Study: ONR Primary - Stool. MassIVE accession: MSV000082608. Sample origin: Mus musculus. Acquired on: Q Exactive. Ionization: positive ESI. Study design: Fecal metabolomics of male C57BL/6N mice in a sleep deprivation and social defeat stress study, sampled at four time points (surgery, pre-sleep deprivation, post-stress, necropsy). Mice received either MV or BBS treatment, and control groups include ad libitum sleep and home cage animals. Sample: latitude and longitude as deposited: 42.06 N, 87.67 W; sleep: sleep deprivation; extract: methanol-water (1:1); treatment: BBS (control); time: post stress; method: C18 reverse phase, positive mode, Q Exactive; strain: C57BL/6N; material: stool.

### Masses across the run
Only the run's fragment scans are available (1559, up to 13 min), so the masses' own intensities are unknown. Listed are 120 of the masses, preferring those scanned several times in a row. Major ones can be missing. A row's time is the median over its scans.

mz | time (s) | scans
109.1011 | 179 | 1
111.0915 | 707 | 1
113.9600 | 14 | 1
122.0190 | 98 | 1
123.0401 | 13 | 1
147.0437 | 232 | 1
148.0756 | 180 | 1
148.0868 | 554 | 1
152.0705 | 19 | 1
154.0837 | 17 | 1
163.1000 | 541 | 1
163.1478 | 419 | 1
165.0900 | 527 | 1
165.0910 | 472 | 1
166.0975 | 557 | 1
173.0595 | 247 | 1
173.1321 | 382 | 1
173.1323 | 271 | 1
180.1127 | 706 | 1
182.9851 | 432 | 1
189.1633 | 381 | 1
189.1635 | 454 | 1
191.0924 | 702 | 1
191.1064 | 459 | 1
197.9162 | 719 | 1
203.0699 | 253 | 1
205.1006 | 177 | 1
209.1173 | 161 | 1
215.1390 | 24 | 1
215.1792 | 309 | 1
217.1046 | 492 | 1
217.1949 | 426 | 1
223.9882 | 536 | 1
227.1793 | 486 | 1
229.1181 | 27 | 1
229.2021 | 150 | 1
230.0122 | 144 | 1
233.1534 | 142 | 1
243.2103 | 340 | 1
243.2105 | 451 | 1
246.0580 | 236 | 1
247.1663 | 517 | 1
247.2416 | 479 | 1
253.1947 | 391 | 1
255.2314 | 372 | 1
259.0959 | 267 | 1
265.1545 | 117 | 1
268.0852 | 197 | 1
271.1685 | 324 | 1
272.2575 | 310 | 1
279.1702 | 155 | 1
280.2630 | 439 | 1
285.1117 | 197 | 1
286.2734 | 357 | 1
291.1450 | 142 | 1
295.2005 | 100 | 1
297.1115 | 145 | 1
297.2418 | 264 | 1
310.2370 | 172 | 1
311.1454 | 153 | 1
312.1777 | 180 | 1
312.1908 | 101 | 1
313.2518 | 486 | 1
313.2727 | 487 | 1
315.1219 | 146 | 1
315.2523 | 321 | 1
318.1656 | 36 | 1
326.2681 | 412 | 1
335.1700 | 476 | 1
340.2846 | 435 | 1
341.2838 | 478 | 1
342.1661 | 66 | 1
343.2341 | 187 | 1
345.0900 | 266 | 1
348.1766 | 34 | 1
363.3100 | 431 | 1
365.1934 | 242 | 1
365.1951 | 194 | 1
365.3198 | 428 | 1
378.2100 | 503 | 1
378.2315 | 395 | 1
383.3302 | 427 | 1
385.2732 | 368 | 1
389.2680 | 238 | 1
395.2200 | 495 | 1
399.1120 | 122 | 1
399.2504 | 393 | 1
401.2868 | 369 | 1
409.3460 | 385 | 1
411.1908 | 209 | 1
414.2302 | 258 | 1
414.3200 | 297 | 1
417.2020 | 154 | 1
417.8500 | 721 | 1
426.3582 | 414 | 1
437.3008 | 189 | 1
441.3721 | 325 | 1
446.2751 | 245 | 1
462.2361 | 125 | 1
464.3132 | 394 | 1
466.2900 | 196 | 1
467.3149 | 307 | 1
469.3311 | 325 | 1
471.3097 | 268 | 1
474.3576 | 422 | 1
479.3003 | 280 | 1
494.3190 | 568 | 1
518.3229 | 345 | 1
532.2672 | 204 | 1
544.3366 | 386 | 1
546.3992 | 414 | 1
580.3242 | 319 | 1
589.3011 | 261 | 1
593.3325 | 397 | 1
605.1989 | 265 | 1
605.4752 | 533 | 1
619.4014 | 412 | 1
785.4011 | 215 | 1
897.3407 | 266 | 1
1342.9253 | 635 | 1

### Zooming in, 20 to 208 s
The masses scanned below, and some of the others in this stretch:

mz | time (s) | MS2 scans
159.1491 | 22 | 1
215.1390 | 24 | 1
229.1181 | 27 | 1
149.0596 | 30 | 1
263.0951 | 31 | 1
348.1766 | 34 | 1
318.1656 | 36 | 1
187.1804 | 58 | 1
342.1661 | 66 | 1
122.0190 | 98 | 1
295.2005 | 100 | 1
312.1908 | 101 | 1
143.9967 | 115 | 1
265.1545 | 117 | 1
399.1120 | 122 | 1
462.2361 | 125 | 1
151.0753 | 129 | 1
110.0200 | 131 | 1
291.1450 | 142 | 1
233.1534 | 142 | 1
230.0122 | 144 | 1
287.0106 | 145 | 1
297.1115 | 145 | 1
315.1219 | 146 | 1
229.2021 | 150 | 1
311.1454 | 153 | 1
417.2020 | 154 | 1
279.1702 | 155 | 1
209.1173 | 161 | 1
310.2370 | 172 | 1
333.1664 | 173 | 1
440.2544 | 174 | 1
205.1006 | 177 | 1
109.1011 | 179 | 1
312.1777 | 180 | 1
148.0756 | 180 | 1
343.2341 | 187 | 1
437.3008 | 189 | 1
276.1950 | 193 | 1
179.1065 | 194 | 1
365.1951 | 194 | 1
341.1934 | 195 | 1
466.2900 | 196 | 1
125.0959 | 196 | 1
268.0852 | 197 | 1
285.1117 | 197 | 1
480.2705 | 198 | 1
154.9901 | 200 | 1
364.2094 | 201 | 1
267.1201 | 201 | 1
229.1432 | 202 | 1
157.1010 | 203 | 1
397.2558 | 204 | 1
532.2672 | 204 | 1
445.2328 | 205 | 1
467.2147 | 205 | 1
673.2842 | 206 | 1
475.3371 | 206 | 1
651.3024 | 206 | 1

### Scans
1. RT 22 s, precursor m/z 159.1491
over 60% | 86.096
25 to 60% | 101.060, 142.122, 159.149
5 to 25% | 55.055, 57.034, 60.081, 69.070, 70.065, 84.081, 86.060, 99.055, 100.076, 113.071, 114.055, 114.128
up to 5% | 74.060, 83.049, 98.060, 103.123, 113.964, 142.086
Likely C3:0 Cadaverine, CCC(=O)NCCCCCN (C8H18N2O, [M+H]+).
Peak assignments: m/z 159.149 C8H19N2O+ (precursor) | m/z 142.122 C8H16NO+ (NH3 lost) | m/z 114.128 C7H16N+ (CH3NO lost) | m/z 103.123 C5H15N2+ (piece *NCCCCCN) | m/z 100.076 C5H10NO+ (piece *CCNC(=O)CC) | m/z 86.096 C5H12N+ (piece *CCCCCN) | m/z 86.060 C4H8NO+ (piece *CNC(=O)CC) | m/z 84.081 C5H10N+ (C3H9NO lost) | m/z 70.065 C4H8N+ (C4H11NO lost) | m/z 69.070 C5H9+ (C3H10N2O lost) | m/z 60.081 C3H10N+ (C5H9NO lost) | m/z 57.034 C3H5O+ (C5H14N2 lost) | m/z 55.055 C4H7+ (C4H12N2O lost)
Candidates for C8H18N2O [M+H]+, with the chance of each: C3:0 Cadaverine, CCC(=O)NCCCCCN, p=0.86 | none of these, p=0.14

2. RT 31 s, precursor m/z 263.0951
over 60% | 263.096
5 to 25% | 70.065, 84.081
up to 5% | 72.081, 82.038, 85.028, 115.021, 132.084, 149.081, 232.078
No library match. Ranked ion formulas (unconfirmed): C12H15N4OS+, score 0.11. By mass alone: 85.028 C4H5O2+, 84.081 C5H10N+, 72.081 C4H10N+, 70.065 C4H8N+.

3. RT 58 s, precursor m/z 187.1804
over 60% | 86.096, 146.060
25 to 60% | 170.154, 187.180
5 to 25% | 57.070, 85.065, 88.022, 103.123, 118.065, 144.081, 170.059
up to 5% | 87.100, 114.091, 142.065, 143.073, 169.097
C10H23N2O+; most likely C10H22N2O as [M+H]+. No structure assigned.

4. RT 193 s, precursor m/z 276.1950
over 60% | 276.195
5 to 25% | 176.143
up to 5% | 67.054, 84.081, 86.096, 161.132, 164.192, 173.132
C17H26NO2+; most likely C17H25NO2 as [M+H]+. No structure assigned.
Peak assignments: m/z 276.195 C17H26NO2+ (precursor) | m/z 176.143 C12H18N+ (C5H8O2 lost) | m/z 173.132 C13H17+ (C4H9NO2 lost) | m/z 161.132 C12H17+ (C5H9NO2 lost) | m/z 86.096 C5H12N+ (C12H14O2 lost) | m/z 84.081 C5H10N+ (C12H16O2 lost) | m/z 67.054 C5H7+

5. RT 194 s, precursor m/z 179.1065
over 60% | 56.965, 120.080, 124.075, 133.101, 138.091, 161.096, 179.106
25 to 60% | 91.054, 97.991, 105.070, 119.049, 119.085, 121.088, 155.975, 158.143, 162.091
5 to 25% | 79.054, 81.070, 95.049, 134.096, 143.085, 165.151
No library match. Formula: undetermined. Losses from the precursor: H2O to 161.096, 2 H2O to 143.085, CH2O2 to 133.101, C2H4O2 to 119.085. By mass alone: 138.091 C8H12NO+, 134.096 C9H12N+, 133.101 C10H13+, 120.080 C8H10N+, 119.085 C9H11+, 105.070 C8H9+, 95.049 C6H7O+, 91.054 C7H7+, 81.070 C6H9+, 79.054 C6H7+.

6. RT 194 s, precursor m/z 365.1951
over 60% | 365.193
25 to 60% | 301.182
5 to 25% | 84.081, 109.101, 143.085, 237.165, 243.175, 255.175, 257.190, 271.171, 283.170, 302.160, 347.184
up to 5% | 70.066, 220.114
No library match. Formula: undetermined. Losses from the precursor: H2O to 347.184. By mass alone: 143.085 C11H11+, 109.101 C8H13+, 84.081 C5H10N+, 70.066 C4H8N+.

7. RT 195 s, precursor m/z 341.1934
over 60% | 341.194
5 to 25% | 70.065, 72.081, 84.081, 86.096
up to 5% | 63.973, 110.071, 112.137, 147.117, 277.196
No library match. Ranked ion formulas (unconfirmed): C14H25N6O4+, score 0.08. By mass alone: 147.117 C11H15+, 110.071 C5H8N3+, 86.096 C5H12N+, 84.081 C5H10N+, 72.081 C4H10N+, 70.065 C4H8N+.

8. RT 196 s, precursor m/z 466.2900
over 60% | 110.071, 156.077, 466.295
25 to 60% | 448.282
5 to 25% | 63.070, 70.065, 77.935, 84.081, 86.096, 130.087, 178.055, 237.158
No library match. Ranked ion formulas (unconfirmed): C24H40N3O6+, score 0.88. Top candidate: [M+H]+ of C24H39N3O6. Under C24H40N3O6+: assigned ions: 448.282 C24H38N3O5+, 156.077 C6H10N3O2+, 130.087 C6H12NO2+, 110.071 C5H8N3+, 86.096 C5H12N+, 84.081 C5H10N+, 70.065 C4H8N+.

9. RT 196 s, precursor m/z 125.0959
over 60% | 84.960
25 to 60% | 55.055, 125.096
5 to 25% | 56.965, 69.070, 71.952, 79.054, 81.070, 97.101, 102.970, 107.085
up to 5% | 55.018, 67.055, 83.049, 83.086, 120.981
C8H13O+; most likely C8H12O as [M+H]+. No structure assigned. Some main peaks are unassigned, so the spectrum may be mixed.

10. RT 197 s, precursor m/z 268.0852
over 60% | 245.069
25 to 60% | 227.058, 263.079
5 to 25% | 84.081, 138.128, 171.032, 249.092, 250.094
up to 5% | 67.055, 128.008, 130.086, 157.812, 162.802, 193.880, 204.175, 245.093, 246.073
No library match. Formula: undetermined. By mass alone: 84.081 C5H10N+.

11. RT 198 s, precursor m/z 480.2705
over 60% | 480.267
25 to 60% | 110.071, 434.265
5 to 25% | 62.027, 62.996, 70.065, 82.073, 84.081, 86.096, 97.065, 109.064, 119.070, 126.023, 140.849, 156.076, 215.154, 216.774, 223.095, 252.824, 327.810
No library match. Formula: undetermined. Losses from the precursor: CH2O2 to 434.265. By mass alone: 156.076 C6H10N3O2+, 119.070 C5H11O3+, 110.071 C5H8N3+, 97.065 C6H9O+, 86.096 C5H12N+, 84.081 C5H10N+, 70.065 C4H8N+.

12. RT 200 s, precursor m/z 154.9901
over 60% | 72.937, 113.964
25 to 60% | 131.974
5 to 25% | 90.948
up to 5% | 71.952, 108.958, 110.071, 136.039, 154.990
Reads as inorganic or metal-containing ion.

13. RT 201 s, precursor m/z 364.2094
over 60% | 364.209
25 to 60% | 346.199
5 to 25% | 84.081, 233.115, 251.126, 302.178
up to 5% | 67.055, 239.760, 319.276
C18H31NNaO5+; most likely C18H31NO5 as [M+Na]+. No structure assigned.
Peak assignments: m/z 364.209 C18H31NNaO5+ (precursor) | m/z 346.199 C18H29NNaO4+ (H2O lost) | m/z 251.126 C12H20NaO4+ (C6H11NO lost) | m/z 233.115 C12H18NaO3+ (C6H13NO2 lost) | m/z 84.081 C5H10N+ | m/z 67.055 C5H7+

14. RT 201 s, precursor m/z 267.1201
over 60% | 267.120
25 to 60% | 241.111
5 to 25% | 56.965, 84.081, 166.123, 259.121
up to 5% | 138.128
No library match. Formula: undetermined. By mass alone: 84.081 C5H10N+.

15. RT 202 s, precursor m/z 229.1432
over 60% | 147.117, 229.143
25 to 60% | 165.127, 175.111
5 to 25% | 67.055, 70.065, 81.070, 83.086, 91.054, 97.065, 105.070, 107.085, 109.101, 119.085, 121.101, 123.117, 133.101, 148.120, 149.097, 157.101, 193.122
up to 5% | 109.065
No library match. Formula: undetermined. Losses from the precursor: 3 H2O to 175.111, CH2O2 + H2O to 165.127. By mass alone: 165.127 C11H17O+, 123.117 C9H15+, 121.101 C9H13+, 109.101 C8H13+, 107.085 C8H11+, 97.065 C6H9O+, 83.086 C6H11+, 81.070 C6H9+, 70.065 C4H8N+, 67.055 C5H7+.

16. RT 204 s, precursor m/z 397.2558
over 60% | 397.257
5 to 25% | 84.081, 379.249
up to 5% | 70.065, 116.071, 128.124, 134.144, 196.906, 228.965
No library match. Formula: undetermined. By mass alone: 116.071 C5H10NO2+, 84.081 C5H10N+, 70.065 C4H8N+.

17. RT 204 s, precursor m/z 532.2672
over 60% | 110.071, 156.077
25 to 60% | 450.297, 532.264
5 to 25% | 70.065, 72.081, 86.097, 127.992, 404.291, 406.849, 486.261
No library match. Ranked ion formulas (unconfirmed): C24H42N3O8S+, score 0.43. Losses from the precursor: CH2O2 to 486.261. By mass alone: 110.071 C5H8N3+, 86.097 C5H12N+, 72.081 C4H10N+, 70.065 C4H8N+.

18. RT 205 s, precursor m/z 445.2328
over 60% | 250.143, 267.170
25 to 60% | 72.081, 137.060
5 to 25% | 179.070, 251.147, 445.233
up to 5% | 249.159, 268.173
[M+H]+ of C24H32N2O6; best candidate, uncertain: JBIR-94, COc1cc(CCC(=O)NCCCCNC(=O)CCc2ccc(O)c(OC)c2)ccc1O.
Peak assignments: m/z 445.233 C24H33N2O6+ (precursor) | m/z 267.170 C14H23N2O3+ (C10H10O3 lost) | m/z 250.143 C14H20NO3+ (C10H13NO3 lost) | m/z 249.159 C14H21N2O2+ (C10H12O4 lost) | m/z 179.070 C10H11O3+ | m/z 137.060 C8H9O2+ | m/z 72.081 C4H10N+
Candidates for C24H32N2O6 [M+H]+, with the chance of each: JBIR-94, COc1cc(CCC(=O)NCCCCNC(=O)CCc2ccc(O)c(OC)c2)ccc1O, p=0.70 | none of these, p=0.30

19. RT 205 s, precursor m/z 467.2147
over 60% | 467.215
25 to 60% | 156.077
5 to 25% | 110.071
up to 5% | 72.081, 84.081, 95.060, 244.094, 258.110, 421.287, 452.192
Comes out with scan 18, and the two masses fit one molecule, C24H32N2O6, as [M+H]+ there and [M+Na]+ here. So this ion is probably C24H32N2NaO6+.

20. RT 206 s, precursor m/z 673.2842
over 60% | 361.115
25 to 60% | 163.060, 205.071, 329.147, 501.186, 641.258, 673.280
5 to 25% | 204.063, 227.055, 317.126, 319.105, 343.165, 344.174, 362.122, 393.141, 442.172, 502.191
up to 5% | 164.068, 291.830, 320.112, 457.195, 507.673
C34H42N4NaO9+; most likely C34H42N4O9 as [M+Na]+. No structure assigned. This scan alone may not settle the call.
Peak assignments: m/z 673.280 C34H42N4NaO9+ (precursor) | m/z 641.258 C33H38N4NaO8+ (CH4O lost) | m/z 442.172 C24H25N3NaO4+ | m/z 329.147 C16H22N2NaO4+ | m/z 319.105 C17H16N2NaO3+ | m/z 317.126 C18H18N2NaO2+ | m/z 205.071 C8H13O6+ | m/z 204.063 C9H11NNaO3+

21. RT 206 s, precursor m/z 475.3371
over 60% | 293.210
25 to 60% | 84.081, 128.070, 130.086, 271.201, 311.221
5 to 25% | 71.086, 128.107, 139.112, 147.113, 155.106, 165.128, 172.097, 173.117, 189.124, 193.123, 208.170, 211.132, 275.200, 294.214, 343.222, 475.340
Best ion formula, uncertain: C24H47N2O7+.
Peak assignments: m/z 475.340 C24H47N2O7+ (precursor) | m/z 343.222 C17H31N2O5+ (C7H16O2 lost) | m/z 311.221 C18H31O4+ (C6H16N2O3 lost) | m/z 271.201 C14H27N2O3+ | m/z 211.132 C12H19O3+ | m/z 208.170 C13H22NO+ | m/z 193.123 C12H17O2+ | m/z 189.124 C8H17N2O3+ | m/z 173.117 C9H17O3+ | m/z 172.097 C8H14NO3+ | m/z 165.128 C11H17O+ | m/z 155.106 C9H15O2+ | m/z 147.113 C6H15N2O2+ | m/z 139.112 C9H15O+ | m/z 130.086 C6H12NO2+ | m/z 128.107 C7H14NO+ | m/z 128.070 C6H10NO2+ | m/z 84.081 C5H10N+ | m/z 71.086 C5H11+

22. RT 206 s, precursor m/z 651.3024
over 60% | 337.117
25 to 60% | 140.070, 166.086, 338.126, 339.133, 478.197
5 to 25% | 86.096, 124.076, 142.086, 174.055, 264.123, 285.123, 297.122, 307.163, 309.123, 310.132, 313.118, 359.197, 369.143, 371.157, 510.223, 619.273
Elutes with scan 20, and together they fit one molecule, C34H42N4O9, as [M+Na]+ there and [M+H]+ here. The ion is then C34H43N4O9+.
Peak assignments: m/z 619.273 C33H39N4O8+ (CH4O lost) | m/z 510.223 C27H32N3O7+ (C7H11NO2 lost) | m/z 478.197 C26H28N3O6+ (C8H15NO3 lost) | m/z 369.143 C20H21N2O5+ | m/z 359.197 C20H27N2O4+ | m/z 339.133 C19H19N2O4+ | m/z 338.126 C19H18N2O4+• | m/z 337.117 C19H17N2O4+ | m/z 313.118 C17H17N2O4+ | m/z 309.123 C18H17N2O3+ | m/z 297.122 C17H17N2O3+ | m/z 285.123 C16H17N2O3+ | m/z 264.123 C14H18NO4+ | m/z 174.055 C10H8NO2+ | m/z 166.086 C9H12NO2+ | m/z 142.086 C7H12NO2+ | m/z 140.070 C7H10NO2+ | m/z 124.076 C7H10NO+ | m/z 86.096 C5H12N+

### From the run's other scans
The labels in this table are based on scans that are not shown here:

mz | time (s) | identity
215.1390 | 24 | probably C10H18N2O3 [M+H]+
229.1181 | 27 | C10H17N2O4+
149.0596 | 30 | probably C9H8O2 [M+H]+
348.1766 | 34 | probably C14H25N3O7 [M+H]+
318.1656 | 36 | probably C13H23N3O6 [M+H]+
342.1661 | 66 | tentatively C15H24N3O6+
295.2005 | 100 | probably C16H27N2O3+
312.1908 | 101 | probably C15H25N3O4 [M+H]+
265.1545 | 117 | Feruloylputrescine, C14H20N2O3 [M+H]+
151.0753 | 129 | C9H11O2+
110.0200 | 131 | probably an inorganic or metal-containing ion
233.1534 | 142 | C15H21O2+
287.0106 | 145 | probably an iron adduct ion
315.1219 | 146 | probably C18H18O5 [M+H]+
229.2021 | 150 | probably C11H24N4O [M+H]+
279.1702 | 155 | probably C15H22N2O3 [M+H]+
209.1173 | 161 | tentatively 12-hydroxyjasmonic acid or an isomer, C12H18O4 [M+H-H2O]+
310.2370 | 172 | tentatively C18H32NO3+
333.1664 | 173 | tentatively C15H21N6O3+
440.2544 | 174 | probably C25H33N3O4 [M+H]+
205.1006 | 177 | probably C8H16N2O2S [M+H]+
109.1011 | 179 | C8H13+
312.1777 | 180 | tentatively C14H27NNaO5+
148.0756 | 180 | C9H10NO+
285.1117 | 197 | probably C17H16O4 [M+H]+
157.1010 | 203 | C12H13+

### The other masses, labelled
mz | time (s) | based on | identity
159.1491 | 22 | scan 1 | likely C3:0 Cadaverine, C8H18N2O [M+H]+
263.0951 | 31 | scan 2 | unknown
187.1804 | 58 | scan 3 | probably C10H22N2O [M+H]+
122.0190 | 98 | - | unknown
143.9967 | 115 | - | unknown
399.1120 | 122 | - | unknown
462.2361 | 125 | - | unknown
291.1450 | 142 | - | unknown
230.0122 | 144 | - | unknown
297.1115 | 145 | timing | probably [M+H-H2O]+ of the molecule that gives 315.1219 (C18H18O5)
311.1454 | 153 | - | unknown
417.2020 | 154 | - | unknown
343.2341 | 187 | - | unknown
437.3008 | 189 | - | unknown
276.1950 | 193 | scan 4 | probably C17H25NO2 [M+H]+
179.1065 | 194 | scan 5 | unknown
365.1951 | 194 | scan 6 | unknown
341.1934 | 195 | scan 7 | unknown
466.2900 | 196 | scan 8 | unknown
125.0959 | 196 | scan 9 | probably C8H12O [M+H]+ (the spectrum may be mixed)
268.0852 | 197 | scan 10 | unknown
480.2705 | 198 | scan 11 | unknown
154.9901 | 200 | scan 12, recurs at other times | probably an inorganic or metal-containing ion (perhaps background, or a peak's tail)
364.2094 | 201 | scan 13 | probably C18H31NO5 [M+Na]+
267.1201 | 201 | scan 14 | unknown
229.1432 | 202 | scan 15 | unknown
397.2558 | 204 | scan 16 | unknown
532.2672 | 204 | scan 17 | unknown
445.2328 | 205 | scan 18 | tentatively JBIR-94, C24H32N2O6 [M+H]+
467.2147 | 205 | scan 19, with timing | probably [M+Na]+ of the molecule that gives 445.2328 (tentatively JBIR-94)
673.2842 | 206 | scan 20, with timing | probably [M+Na]+ of the molecule that gives 651.3024 (C34H42N4O9)
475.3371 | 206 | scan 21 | tentatively C24H47N2O7+
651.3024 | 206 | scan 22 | probably C34H42N4O9 [M+H]+

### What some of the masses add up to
- At 146 s, 2 masses probably come from one molecule, C18H18O5: 315.1219 [M+H]+ and 297.1115 [M+H-H2O]+.
- At 205 s, 2 masses probably come from one molecule, tentatively JBIR-94 (C24H32N2O6): 445.2328 [M+H]+ and 467.2147 [M+Na]+.
- At 206 s, 2 masses probably come from one molecule, C34H42N4O9: 651.3024 [M+H]+ and 673.2842 [M+Na]+.